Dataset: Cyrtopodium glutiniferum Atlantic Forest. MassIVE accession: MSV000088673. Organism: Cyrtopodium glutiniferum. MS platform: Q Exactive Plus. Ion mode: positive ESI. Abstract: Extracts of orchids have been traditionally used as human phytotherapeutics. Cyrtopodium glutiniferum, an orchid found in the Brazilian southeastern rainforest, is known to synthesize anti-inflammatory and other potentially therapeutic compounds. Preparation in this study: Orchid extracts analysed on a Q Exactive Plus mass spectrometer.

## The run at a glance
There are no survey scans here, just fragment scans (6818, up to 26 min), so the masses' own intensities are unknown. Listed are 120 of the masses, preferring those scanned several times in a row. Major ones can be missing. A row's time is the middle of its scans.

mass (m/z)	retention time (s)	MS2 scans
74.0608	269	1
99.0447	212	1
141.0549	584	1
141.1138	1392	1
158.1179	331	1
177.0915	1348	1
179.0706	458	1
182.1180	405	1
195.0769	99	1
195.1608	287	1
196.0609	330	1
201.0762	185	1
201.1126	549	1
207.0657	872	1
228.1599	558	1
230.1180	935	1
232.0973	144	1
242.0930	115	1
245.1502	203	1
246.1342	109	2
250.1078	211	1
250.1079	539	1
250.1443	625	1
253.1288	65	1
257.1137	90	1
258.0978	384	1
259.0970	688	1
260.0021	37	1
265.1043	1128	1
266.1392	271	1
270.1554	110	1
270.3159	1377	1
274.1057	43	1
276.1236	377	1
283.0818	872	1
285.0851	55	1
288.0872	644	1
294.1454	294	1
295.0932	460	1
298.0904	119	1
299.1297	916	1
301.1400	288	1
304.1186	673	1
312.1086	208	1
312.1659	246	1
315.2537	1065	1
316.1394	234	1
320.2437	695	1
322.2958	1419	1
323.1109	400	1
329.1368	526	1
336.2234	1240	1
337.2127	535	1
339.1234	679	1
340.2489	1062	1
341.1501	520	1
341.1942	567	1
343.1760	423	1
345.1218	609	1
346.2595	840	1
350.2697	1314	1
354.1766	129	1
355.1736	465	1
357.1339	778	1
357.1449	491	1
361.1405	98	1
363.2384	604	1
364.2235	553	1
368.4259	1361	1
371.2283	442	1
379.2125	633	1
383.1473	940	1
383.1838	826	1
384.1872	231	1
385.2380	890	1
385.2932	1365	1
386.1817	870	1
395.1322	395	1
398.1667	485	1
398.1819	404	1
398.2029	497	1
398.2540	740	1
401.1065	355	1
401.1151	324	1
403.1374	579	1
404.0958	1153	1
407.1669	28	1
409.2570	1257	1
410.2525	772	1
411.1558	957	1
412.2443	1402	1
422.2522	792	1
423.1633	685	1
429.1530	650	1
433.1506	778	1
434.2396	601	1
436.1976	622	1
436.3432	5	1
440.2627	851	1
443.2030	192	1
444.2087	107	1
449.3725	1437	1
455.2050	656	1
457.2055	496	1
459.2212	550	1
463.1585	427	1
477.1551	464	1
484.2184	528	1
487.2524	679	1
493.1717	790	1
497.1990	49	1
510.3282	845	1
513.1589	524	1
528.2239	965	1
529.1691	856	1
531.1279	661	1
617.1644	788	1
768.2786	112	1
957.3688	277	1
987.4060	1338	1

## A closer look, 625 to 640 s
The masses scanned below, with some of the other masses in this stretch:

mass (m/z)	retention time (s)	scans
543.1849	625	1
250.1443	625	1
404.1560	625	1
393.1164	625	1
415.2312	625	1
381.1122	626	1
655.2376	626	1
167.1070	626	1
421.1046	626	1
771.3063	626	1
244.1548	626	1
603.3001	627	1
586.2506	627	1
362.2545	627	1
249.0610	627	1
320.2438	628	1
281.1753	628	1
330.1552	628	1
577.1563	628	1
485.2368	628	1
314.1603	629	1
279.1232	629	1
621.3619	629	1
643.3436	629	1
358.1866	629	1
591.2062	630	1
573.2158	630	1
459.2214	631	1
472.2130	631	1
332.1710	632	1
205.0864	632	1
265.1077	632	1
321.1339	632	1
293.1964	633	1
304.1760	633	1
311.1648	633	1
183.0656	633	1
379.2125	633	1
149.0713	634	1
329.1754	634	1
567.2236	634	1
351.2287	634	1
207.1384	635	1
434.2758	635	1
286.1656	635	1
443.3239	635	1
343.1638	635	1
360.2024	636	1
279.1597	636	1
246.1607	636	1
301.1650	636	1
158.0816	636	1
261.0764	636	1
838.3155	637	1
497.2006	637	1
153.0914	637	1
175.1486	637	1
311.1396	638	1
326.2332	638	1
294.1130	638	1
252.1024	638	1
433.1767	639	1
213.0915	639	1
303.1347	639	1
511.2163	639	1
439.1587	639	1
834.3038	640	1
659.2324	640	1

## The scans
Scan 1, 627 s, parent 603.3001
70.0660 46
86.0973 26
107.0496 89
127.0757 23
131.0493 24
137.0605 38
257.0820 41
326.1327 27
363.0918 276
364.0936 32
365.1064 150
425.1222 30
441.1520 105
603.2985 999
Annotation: Fragments with one fitting formula: 137.0605 C8H9O2+, 127.0757 C7H11O2+, 107.0496 C7H7O+, 86.0973 C5H12N+.

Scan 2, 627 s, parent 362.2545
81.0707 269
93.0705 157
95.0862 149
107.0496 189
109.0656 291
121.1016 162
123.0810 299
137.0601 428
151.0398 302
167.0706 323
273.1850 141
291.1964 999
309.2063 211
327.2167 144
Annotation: Ion C18H36NO6+, likely [M+NH4]+ of C18H32O6; structure open.
Chance of each structure for C18H32O6 [M+NH4]+:
delta14-10-PhytoF, CCC(O)C=CC1OC(C(O)CCCCCCCC(=O)O)CC1O: 12%
delta14-9-PhytoF, CCC(O)C=CC(O)C1CC(O)C(CCCCCCCC(=O)O)O1: 6%
FA 18:2+4O, CCC(O)C1CC(O)C(C=CC(O)CCCCCCCC(=O)O)O1: 6%
delta10-13-PhytoF, CCC1OC(C(O)C=CC(O)CCCCCCCC(=O)O)CC1O: 5%
other: 71%
Assigned peaks:
m/z 81.0707 C6H9+
m/z 93.0705 C7H9+
m/z 95.0862 C7H11+
m/z 107.0496 C7H7O+
m/z 109.0656 C7H9O+
m/z 121.1016 C9H13+
m/z 123.0810 C8H11O+
m/z 137.0601 C8H9O2+
m/z 151.0398 C8H7O3+
m/z 167.0706 C9H11O3+
m/z 291.1964 C18H27O3+

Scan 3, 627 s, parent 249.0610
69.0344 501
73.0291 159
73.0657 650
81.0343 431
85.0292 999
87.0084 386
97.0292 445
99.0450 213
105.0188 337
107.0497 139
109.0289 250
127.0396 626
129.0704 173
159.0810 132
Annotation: Ion formula probably C9H13O8+.
Chance of each structure for C9H14O9 [M+H-H2O]+:
O=C(O)CC(=O)OCC1OC(O)C(O)C(O)C1O: 12%
other: 88%
Assigned peaks:
m/z 69.0344 C4H5O+ loss of C5H8O7
m/z 73.0291 C3H5O2+ loss of C6H8O6
m/z 73.0657 C4H9O+ loss of C5H4O7
m/z 81.0343 C5H5O+ loss of C4H8O7
m/z 85.0292 C4H5O2+ loss of C5H8O6
m/z 87.0084 C3H3O3+ loss of C6H10O5
m/z 97.0292 C5H5O2+ loss of C4H8O6
m/z 99.0450 C5H7O2+ loss of C4H6O6
m/z 105.0188 C3H5O4+ loss of C6H8O4
m/z 107.0497 C7H7O+ loss of C2H6O7
m/z 109.0289 C6H5O2+ loss of C3H8O6
m/z 127.0396 C6H7O3+ loss of C3H6O5

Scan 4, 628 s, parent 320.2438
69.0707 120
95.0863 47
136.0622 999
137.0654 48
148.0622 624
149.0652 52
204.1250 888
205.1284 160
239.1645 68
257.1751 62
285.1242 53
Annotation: Ion formula probably C16H34NO5+. A better scan would help confirm this.
Assigned peaks:
m/z 69.0707 C5H9+
m/z 95.0863 C7H11+
m/z 148.0622 C5H10NO4+ loss of C11H24O
m/z 204.1250 C9H18NO4+ loss of C7H16O
m/z 239.1645 C14H23O3+
m/z 257.1751 C14H25O4+

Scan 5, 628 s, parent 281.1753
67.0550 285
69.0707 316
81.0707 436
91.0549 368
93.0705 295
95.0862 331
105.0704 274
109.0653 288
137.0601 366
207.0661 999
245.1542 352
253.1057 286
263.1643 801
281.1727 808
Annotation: Mass differences fit 2 H2O to 245.1542. Fragments with one fitting formula: 109.0653 C7H9O+, 105.0704 C8H9+, 95.0862 C7H11+, 93.0705 C7H9+, 91.0549 C7H7+, 81.0707 C6H9+, 69.0707 C5H9+, 67.0550 C5H7+. Often a marker: 91.0549 (benzyl or tropylium); isomers are possible.

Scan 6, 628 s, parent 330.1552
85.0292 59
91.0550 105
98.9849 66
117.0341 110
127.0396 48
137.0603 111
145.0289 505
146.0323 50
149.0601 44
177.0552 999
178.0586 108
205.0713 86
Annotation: Ion formula probably C15H24NO7+.
Assigned peaks:
m/z 85.0292 C4H5O2+
m/z 91.0550 C7H7+
m/z 117.0341 C8H5O+
m/z 127.0396 C6H7O3+
m/z 137.0603 C8H9O2+ loss of C7H15NO5
m/z 145.0289 C9H5O2+
m/z 149.0601 C9H9O2+ loss of C6H15NO5
m/z 177.0552 C10H9O3+
m/z 205.0713 C8H13O6+ loss of C7H11NO

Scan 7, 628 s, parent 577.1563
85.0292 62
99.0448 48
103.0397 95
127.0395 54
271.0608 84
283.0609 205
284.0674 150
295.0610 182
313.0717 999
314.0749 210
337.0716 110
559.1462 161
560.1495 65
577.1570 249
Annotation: Tentatively Vitexin 6''-(3-hydroxy-3-methylglutarate), CC(O)(CC(=O)O)CC(=O)OCC1OC(c2c(O)cc(O)c3c(=O)cc(-c4ccc(O)cc4)oc23)C(O)C(O)C1O or a related isomer (C27H28O14, [M+H]+).
Chance of each structure for C27H28O14 [M+H]+:
Vitexin 6''-(3-hydroxy-3-methylglutarate), CC(O)(CC(=O)O)CC(=O)OCC1OC(c2c(O)cc(O)c3c(=O)cc(-c4ccc(O)cc4)oc23)C(O)C(O)C1O: 34%
other: 66%
Assigned peaks:
m/z 85.0292 C4H5O2+
m/z 99.0448 C5H7O2+
m/z 103.0397 C4H7O3+
m/z 127.0395 C6H7O3+
m/z 271.0608 C15H11O5+
m/z 283.0609 C16H11O5+
m/z 295.0610 C17H11O5+
m/z 313.0717 C17H13O6+
m/z 337.0716 C19H13O6+
m/z 559.1462 C27H27O13+ loss of H2O
m/z 577.1570 C27H29O14+ precursor

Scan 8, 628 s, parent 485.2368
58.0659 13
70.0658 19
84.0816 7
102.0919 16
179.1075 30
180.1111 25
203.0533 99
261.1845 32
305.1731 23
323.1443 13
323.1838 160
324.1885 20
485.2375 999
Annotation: Mass differences fit C6H10O5 to 323.1838, C6H12O6 to 305.1731. Fragments with one fitting formula: 102.0919 C5H12NO+, 70.0658 C4H8N+.

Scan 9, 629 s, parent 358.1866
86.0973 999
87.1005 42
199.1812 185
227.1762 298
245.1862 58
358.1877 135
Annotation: Fragments with one fitting formula: 86.0973 C5H12N+. Often a marker: 86.0973 (leucine or isoleucine immonium); isomers are possible. Formula candidates: C17H28NO7+ 0.88. If right, neutral C17H27NO7, [M+H]+.

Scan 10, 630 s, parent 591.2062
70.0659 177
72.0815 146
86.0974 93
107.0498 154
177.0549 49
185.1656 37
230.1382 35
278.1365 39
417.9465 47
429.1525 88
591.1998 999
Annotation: Fragments with one fitting formula: 107.0498 C7H7O+, 72.0815 C4H10N+, 70.0659 C4H8N+. Often a marker: 70.0659 (proline immonium); isomers are possible.

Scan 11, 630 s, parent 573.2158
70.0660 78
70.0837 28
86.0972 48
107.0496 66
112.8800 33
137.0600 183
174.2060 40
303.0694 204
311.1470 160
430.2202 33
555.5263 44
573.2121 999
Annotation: Fragments with one fitting formula: 107.0496 C7H7O+, 86.0972 C5H12N+, 70.0660 C4H8N+. Often a marker: 86.0972 (leucine or isoleucine immonium), 70.0660 (proline immonium); isomers are possible.

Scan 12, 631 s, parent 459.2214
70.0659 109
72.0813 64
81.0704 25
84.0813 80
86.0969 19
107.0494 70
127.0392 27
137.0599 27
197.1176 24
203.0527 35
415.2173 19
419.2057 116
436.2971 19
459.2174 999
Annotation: Fragments with one fitting formula: 107.0494 C7H7O+, 86.0969 C5H12N+, 84.0813 C5H10N+, 81.0704 C6H9+, 72.0813 C4H10N+, 70.0659 C4H8N+. Often a marker: 86.0969 (leucine or isoleucine immonium), 84.0813 (lysine or pipecolate immonium), 70.0659 (proline immonium); isomers are possible.

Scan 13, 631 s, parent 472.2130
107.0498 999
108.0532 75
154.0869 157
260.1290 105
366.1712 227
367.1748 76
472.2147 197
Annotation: Fragments with one fitting formula: 154.0869 C8H12NO2+, 107.0498 C7H7O+.

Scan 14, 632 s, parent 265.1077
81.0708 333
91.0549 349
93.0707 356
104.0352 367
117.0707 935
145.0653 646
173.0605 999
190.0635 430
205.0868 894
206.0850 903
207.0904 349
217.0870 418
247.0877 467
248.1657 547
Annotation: Mass differences fit C2H4O2 to 205.0868. Fragments with one fitting formula: 145.0653 C10H9O+, 117.0707 C9H9+, 104.0352 C3H6NO3+, 93.0707 C7H9+, 91.0549 C7H7+, 81.0708 C6H9+. Often a marker: 91.0549 (benzyl or tropylium); isomers are possible.

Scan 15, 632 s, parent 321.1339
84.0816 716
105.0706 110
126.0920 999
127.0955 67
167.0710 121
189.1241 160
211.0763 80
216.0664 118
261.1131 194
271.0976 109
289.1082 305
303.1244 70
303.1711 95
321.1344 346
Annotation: Mass differences fit CH4O to 289.1082, C2H4O2 to 261.1131. Fragments with one fitting formula: 126.0920 C7H12NO+, 105.0706 C8H9+, 84.0816 C5H10N+. Often a marker: 84.0816 (lysine or pipecolate immonium); isomers are possible.

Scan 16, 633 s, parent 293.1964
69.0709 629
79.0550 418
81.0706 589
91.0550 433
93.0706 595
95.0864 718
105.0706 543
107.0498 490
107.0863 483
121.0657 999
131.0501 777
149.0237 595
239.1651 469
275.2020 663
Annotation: Ion C14H29O6+, likely [M+H]+ of C14H28O6; structure open.
Assigned peaks:
m/z 69.0709 C5H9+
m/z 79.0550 C6H7+
m/z 81.0706 C6H9+
m/z 91.0550 C7H7+
m/z 93.0706 C7H9+
m/z 95.0864 C7H11+
m/z 105.0706 C8H9+
m/z 107.0498 C7H7O+
m/z 107.0863 C8H11+
m/z 121.0657 C8H9O+
m/z 131.0501 C9H7O+
m/z 239.1651 C14H23O3+ loss of 3 H2O

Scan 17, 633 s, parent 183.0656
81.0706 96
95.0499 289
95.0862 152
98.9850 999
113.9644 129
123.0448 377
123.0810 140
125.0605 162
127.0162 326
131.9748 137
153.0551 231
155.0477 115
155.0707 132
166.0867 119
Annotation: Ion C9H11O4+, likely [M+H]+ of C9H10O4; structure open. Some main peaks are unassigned, so the spectrum may be mixed.

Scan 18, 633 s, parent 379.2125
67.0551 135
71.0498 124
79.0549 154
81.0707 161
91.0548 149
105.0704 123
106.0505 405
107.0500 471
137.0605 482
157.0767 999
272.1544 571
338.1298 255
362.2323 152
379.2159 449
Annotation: Fragments with one fitting formula: 157.0767 C10H9N2+, 137.0605 C8H9O2+, 107.0500 C7H7O+, 106.0505 C3H8NO3+, 105.0704 C8H9+, 91.0548 C7H7+, 81.0707 C6H9+, 79.0549 C6H7+, 71.0498 C4H7O+.

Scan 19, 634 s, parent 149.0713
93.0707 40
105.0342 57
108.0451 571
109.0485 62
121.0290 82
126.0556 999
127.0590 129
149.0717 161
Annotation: Ion formula probably C8H9N2O+. Some main peaks are unassigned, so the spectrum may be mixed.

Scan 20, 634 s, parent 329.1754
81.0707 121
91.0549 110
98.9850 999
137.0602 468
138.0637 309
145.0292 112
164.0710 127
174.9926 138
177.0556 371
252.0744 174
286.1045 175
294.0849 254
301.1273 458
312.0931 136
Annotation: Ion formula probably C20H25O4+.

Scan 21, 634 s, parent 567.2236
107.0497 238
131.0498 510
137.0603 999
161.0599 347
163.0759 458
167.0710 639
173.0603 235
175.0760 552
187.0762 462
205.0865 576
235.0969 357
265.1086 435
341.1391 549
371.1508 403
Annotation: Fragments with one fitting formula: 107.0497 C7H7O+.

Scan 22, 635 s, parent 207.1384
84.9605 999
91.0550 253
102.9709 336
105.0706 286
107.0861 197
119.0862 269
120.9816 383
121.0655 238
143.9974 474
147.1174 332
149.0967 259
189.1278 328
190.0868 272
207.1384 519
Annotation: The ion is C13H19O2+.
Assigned peaks:
m/z 91.0550 C7H7+ loss of C6H12O2
m/z 105.0706 C8H9+ loss of C5H10O2
m/z 107.0861 C8H11+ loss of C5H8O2
m/z 119.0862 C9H11+ loss of C4H8O2
m/z 121.0655 C8H9O+ loss of C5H10O
m/z 147.1174 C11H15+ loss of C2H4O2
m/z 149.0967 C10H13O+ loss of C3H6O
m/z 189.1278 C13H17O+ loss of H2O
m/z 207.1384 C13H19O2+ precursor

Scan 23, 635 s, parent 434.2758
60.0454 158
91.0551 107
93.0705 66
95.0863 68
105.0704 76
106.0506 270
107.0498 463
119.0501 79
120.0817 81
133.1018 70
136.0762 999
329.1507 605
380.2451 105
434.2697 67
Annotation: Ion C21H40NO8+, likely [M+H]+ of C21H39NO8; structure open.
Assigned peaks:
m/z 60.0454 C2H6NO+
m/z 91.0551 C7H7+
m/z 93.0705 C7H9+
m/z 95.0863 C7H11+
m/z 105.0704 C8H9+
m/z 106.0506 C3H8NO3+
m/z 107.0498 C7H7O+
m/z 119.0501 C8H7O+
m/z 120.0817 C8H10N+
m/z 133.1018 C10H13+
m/z 136.0762 C8H10NO+
m/z 380.2451 C21H34NO5+ loss of 3 H2O

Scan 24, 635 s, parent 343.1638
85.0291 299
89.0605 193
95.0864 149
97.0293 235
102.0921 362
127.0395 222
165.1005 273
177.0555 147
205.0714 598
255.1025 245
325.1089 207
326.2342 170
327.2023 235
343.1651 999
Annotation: Fragments with one fitting formula: 127.0395 C6H7O3+, 102.0921 C5H12NO+, 97.0293 C5H5O2+, 95.0864 C7H11+, 89.0605 C4H9O2+, 85.0291 C4H5O2+. Often a marker: 89.0605 (polyethylene glycol unit); isomers are possible.

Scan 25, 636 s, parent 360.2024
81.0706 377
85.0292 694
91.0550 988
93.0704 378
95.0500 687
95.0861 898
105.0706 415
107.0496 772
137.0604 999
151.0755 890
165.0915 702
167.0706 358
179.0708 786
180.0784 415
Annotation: Ion formula probably C17H30NO7+.
Chance of each structure for C17H26O7 [M+NH4]+:
COCc1ccccc1OC1OC(CO)C(OC)C(OC)C1OC: 14%
other: 86%
Assigned peaks:
m/z 81.0706 C6H9+
m/z 85.0292 C4H5O2+
m/z 91.0550 C7H7+
m/z 93.0704 C7H9+
m/z 95.0500 C6H7O+
m/z 95.0861 C7H11+
m/z 105.0706 C8H9+
m/z 107.0496 C7H7O+
m/z 137.0604 C8H9O2+
m/z 151.0755 C9H11O2+
m/z 165.0915 C10H13O2+ loss of C7H17NO5
m/z 167.0706 C9H11O3+ loss of C8H19NO4
m/z 179.0708 C10H11O3+
m/z 180.0784 C10H12O3+•

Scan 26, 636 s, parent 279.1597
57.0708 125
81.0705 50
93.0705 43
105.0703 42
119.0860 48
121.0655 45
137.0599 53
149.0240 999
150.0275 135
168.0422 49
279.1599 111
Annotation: Ion C16H23O4+, likely [M+H]+ of C16H22O4; structure open. Class: Benzene and substituted derivatives.
Assigned peaks:
m/z 57.0708 C4H9+
m/z 81.0705 C6H9+ loss of C10H14O4
m/z 93.0705 C7H9+ loss of C9H14O4
m/z 105.0703 C8H9+ loss of C8H14O4
m/z 119.0860 C9H11+ loss of C7H12O4
m/z 121.0655 C8H9O+ loss of C8H14O3
m/z 137.0599 C8H9O2+ loss of C8H14O2
m/z 149.0240 C8H5O3+ loss of C8H18O
m/z 279.1599 C16H23O4+ precursor

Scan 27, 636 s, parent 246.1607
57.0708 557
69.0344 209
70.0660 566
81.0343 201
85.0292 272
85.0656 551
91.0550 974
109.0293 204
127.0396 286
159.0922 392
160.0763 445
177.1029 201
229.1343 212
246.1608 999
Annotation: Mass differences fit NH3 to 229.1343. Fragments with one fitting formula: 160.0763 C10H10NO+, 159.0922 C10H11N2+, 91.0550 C7H7+, 85.0656 C5H9O+, 81.0343 C5H5O+. Often a marker: 159.0922 (tryptophan immonium), 91.0550 (benzyl or tropylium); isomers are possible.

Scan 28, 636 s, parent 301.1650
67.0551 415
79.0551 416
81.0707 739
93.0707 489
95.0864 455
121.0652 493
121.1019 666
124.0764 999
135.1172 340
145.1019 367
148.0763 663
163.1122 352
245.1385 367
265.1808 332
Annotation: Mass differences fit C6H12O6 to 121.1019. Fragments with one fitting formula: 163.1122 C11H15O+, 135.1172 C10H15+, 124.0764 C7H10NO+, 121.1019 C9H13+, 121.0652 C8H9O+, 95.0864 C7H11+, 93.0707 C7H9+, 81.0707 C6H9+, 79.0551 C6H7+.

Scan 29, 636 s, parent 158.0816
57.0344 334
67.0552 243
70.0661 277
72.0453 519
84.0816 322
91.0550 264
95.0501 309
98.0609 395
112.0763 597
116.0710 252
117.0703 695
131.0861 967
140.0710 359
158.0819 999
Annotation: Ion C7H12NO3+, likely [M+H]+ of C7H11NO3; structure open.
Assigned peaks:
m/z 57.0344 C3H5O+ loss of C4H7NO2
m/z 67.0552 C5H7+ loss of C2H5NO3
m/z 70.0661 C4H8N+ loss of C3H4O3
m/z 72.0453 C3H6NO+ loss of C4H6O2
m/z 84.0816 C5H10N+ loss of C2H2O3
m/z 95.0501 C6H7O+ loss of CH5NO2
m/z 98.0609 C5H8NO+ loss of C2H4O2
m/z 112.0763 C6H10NO+ loss of CH2O2
m/z 116.0710 C5H10NO2+ loss of C2H2O
m/z 140.0710 C7H10NO2+ loss of H2O
m/z 158.0819 C7H12NO3+ precursor

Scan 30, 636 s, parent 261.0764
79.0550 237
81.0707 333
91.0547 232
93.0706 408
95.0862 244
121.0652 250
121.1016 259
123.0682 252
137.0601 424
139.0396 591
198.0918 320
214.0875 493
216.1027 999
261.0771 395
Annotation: Ion formula probably C14H13O5+. Another ion of the same compound would help confirm this.

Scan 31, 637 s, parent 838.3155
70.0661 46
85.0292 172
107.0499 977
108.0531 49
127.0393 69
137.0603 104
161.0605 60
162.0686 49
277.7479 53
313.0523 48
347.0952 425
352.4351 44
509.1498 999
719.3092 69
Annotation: Fragments with one fitting formula: 127.0393 C6H7O3+, 107.0499 C7H7O+, 85.0292 C4H5O2+.

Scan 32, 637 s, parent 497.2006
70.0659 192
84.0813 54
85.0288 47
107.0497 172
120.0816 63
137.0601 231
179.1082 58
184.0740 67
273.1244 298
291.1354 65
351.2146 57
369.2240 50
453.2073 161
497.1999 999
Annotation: Fragments with one fitting formula: 120.0816 C8H10N+, 107.0497 C7H7O+, 85.0288 C4H5O2+, 84.0813 C5H10N+, 70.0659 C4H8N+. Often a marker: 120.0816 (phenylalanine immonium), 84.0813 (lysine or pipecolate immonium), 70.0659 (proline immonium); isomers are possible.

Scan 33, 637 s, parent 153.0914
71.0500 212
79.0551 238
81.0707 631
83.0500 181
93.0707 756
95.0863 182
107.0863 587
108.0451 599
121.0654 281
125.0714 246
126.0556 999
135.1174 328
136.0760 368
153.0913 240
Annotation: Ion C9H13O2+, likely [M+H]+ of C9H12O2; structure open.
Assigned peaks:
m/z 71.0500 C4H7O+ loss of C5H6O
m/z 79.0551 C6H7+ loss of C3H6O2
m/z 81.0707 C6H9+ loss of C3H4O2
m/z 83.0500 C5H7O+ loss of C4H6O
m/z 93.0707 C7H9+ loss of C2H4O2
m/z 95.0863 C7H11+ loss of C2H2O2
m/z 107.0863 C8H11+ loss of CH2O2
m/z 121.0654 C8H9O+ loss of CH4O
m/z 153.0913 C9H13O2+ precursor

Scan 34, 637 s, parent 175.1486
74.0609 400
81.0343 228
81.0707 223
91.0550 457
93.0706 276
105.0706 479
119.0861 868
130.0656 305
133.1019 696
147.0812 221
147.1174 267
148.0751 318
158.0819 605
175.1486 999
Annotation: Mass differences fit C2H4 to 147.1174, C3H6 to 133.1019, C4H8 to 119.0861. Fragments with one fitting formula: 147.1174 C11H15+, 133.1019 C10H13+, 119.0861 C9H11+, 105.0706 C8H9+, 93.0706 C7H9+, 91.0550 C7H7+, 81.0707 C6H9+. Often a marker: 91.0550 (benzyl or tropylium); isomers are possible.

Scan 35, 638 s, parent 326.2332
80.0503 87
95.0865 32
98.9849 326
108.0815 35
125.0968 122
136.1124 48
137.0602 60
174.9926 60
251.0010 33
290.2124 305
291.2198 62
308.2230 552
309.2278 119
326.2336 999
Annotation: Ion C18H32NO4+, likely [M+H]+ of C18H31NO4; structure open.
Chance of each structure for C18H31NO4 [M+H]+:
8-[3-(7-carboxyheptyl)-1H-azirin-2-yl]octanoic acid, O=C(O)CCCCCCCC1=C(CCCCCCCC(=O)O)N1: 9%
10-Nitrolinoleic acid, CCCCCC=CCC(=CCCCCCCCC(=O)O)[N+](=O)[O-]: 4%
other: 87%
Assigned peaks:
m/z 80.0503 C5H6N+
m/z 95.0865 C7H11+
m/z 108.0815 C7H10N+
m/z 125.0968 C8H13O+
m/z 136.1124 C9H14N+ loss of C9H18O4
m/z 137.0602 C8H9O2+ loss of C10H23NO2
m/z 290.2124 C18H28NO2+ loss of 2 H2O
m/z 291.2198 C18H29NO2+•
m/z 308.2230 C18H30NO3+ loss of H2O
m/z 326.2336 C18H32NO4+ precursor

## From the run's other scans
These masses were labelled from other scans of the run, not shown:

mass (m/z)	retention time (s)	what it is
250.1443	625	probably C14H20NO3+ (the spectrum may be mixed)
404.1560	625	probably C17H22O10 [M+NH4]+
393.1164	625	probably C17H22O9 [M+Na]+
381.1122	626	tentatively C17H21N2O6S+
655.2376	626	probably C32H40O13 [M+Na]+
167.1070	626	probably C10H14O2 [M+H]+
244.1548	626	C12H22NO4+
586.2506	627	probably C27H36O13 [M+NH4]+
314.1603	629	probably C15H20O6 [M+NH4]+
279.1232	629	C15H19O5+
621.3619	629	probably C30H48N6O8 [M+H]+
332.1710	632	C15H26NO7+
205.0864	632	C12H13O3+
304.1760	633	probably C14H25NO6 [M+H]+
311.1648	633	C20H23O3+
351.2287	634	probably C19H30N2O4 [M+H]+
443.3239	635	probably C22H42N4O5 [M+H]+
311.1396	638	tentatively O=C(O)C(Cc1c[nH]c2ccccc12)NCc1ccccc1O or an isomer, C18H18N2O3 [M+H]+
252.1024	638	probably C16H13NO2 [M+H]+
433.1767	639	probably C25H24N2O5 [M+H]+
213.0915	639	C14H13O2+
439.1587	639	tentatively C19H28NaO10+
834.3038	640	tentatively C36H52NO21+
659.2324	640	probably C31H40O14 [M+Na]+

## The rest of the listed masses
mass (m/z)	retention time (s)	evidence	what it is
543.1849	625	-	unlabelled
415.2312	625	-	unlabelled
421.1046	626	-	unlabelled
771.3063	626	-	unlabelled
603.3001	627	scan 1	unlabelled
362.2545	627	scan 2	probably C18H32O6 [M+NH4]+
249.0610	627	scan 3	tentatively C9H13O8+
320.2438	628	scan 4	tentatively C16H34NO5+
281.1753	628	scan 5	unlabelled
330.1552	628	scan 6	tentatively C15H24NO7+
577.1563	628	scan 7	tentatively Vitexin 6''-(3-hydroxy-3-methylglutarate) or an isomer, C27H28O14 [M+H]+
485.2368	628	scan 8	unlabelled
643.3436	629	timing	probably [M+Na]+ of the molecule that gives 621.3619 (C30H48N6O8)
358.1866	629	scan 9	unlabelled
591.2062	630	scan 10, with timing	probably [M+Na]+ of the molecule that gives 586.2506 (C27H36O13)
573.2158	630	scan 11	unlabelled
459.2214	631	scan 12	unlabelled
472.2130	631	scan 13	unlabelled
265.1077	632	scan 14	unlabelled
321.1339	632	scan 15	unlabelled
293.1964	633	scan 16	probably C14H28O6 [M+H]+
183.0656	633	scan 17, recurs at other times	probably C9H10O4 [M+H]+ (the spectrum may be mixed) (perhaps background, or a peak's tail)
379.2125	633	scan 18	unlabelled
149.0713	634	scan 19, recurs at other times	tentatively C8H9N2O+ (the spectrum may be mixed) (perhaps background, or a peak's tail)
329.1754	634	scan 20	tentatively C20H25O4+
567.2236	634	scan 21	unlabelled
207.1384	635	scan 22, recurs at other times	C13H19O2+ (perhaps background, or a peak's tail)
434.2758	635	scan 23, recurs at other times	probably C21H39NO8 [M+H]+ (perhaps background, or a peak's tail)
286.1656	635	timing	probably [M+H-H2O]+ of the molecule that gives 304.1760 (C14H25NO6)
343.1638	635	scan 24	unlabelled
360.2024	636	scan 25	tentatively C17H30NO7+
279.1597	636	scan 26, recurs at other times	probably C16H22O4 [M+H]+ (perhaps background, or a peak's tail)
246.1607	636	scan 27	unlabelled
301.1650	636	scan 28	unlabelled
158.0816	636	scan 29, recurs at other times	probably C7H11NO3 [M+H]+ (perhaps background, or a peak's tail)
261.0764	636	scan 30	tentatively C14H13O5+
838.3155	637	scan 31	unlabelled
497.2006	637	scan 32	unlabelled
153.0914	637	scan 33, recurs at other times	probably C9H12O2 [M+H]+ (perhaps background, or a peak's tail)
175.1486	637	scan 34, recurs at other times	unlabelled (perhaps background, or a peak's tail)
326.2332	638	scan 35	probably C18H31NO4 [M+H]+
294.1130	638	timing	probably [M+H-NH3]+ of the molecule that gives 311.1396 (tentatively O=C(O)C(Cc1c[nH]c2ccccc12)NCc1ccccc1O or an isomer)
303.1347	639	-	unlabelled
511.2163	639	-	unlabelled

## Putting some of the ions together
- At 627 s, 2 masses probably come from one molecule, C27H36O13: 586.2506 [M+NH4]+ and 591.2062 [M+Na]+.
- At 629 s, 2 masses probably come from one molecule, C30H48N6O8: 621.3619 [M+H]+ and 643.3436 [M+Na]+.
- At 633 s, 2 masses probably come from one molecule, C14H25NO6: 304.1760 [M+H]+ and 286.1656 [M+H-H2O]+.
- At 638 s, 2 masses probably come from one molecule, tentatively O=C(O)C(Cc1c[nH]c2ccccc12)NCc1ccccc1O or an isomer (C18H18N2O3): 311.1396 [M+H]+ and 294.1130 [M+H-NH3]+.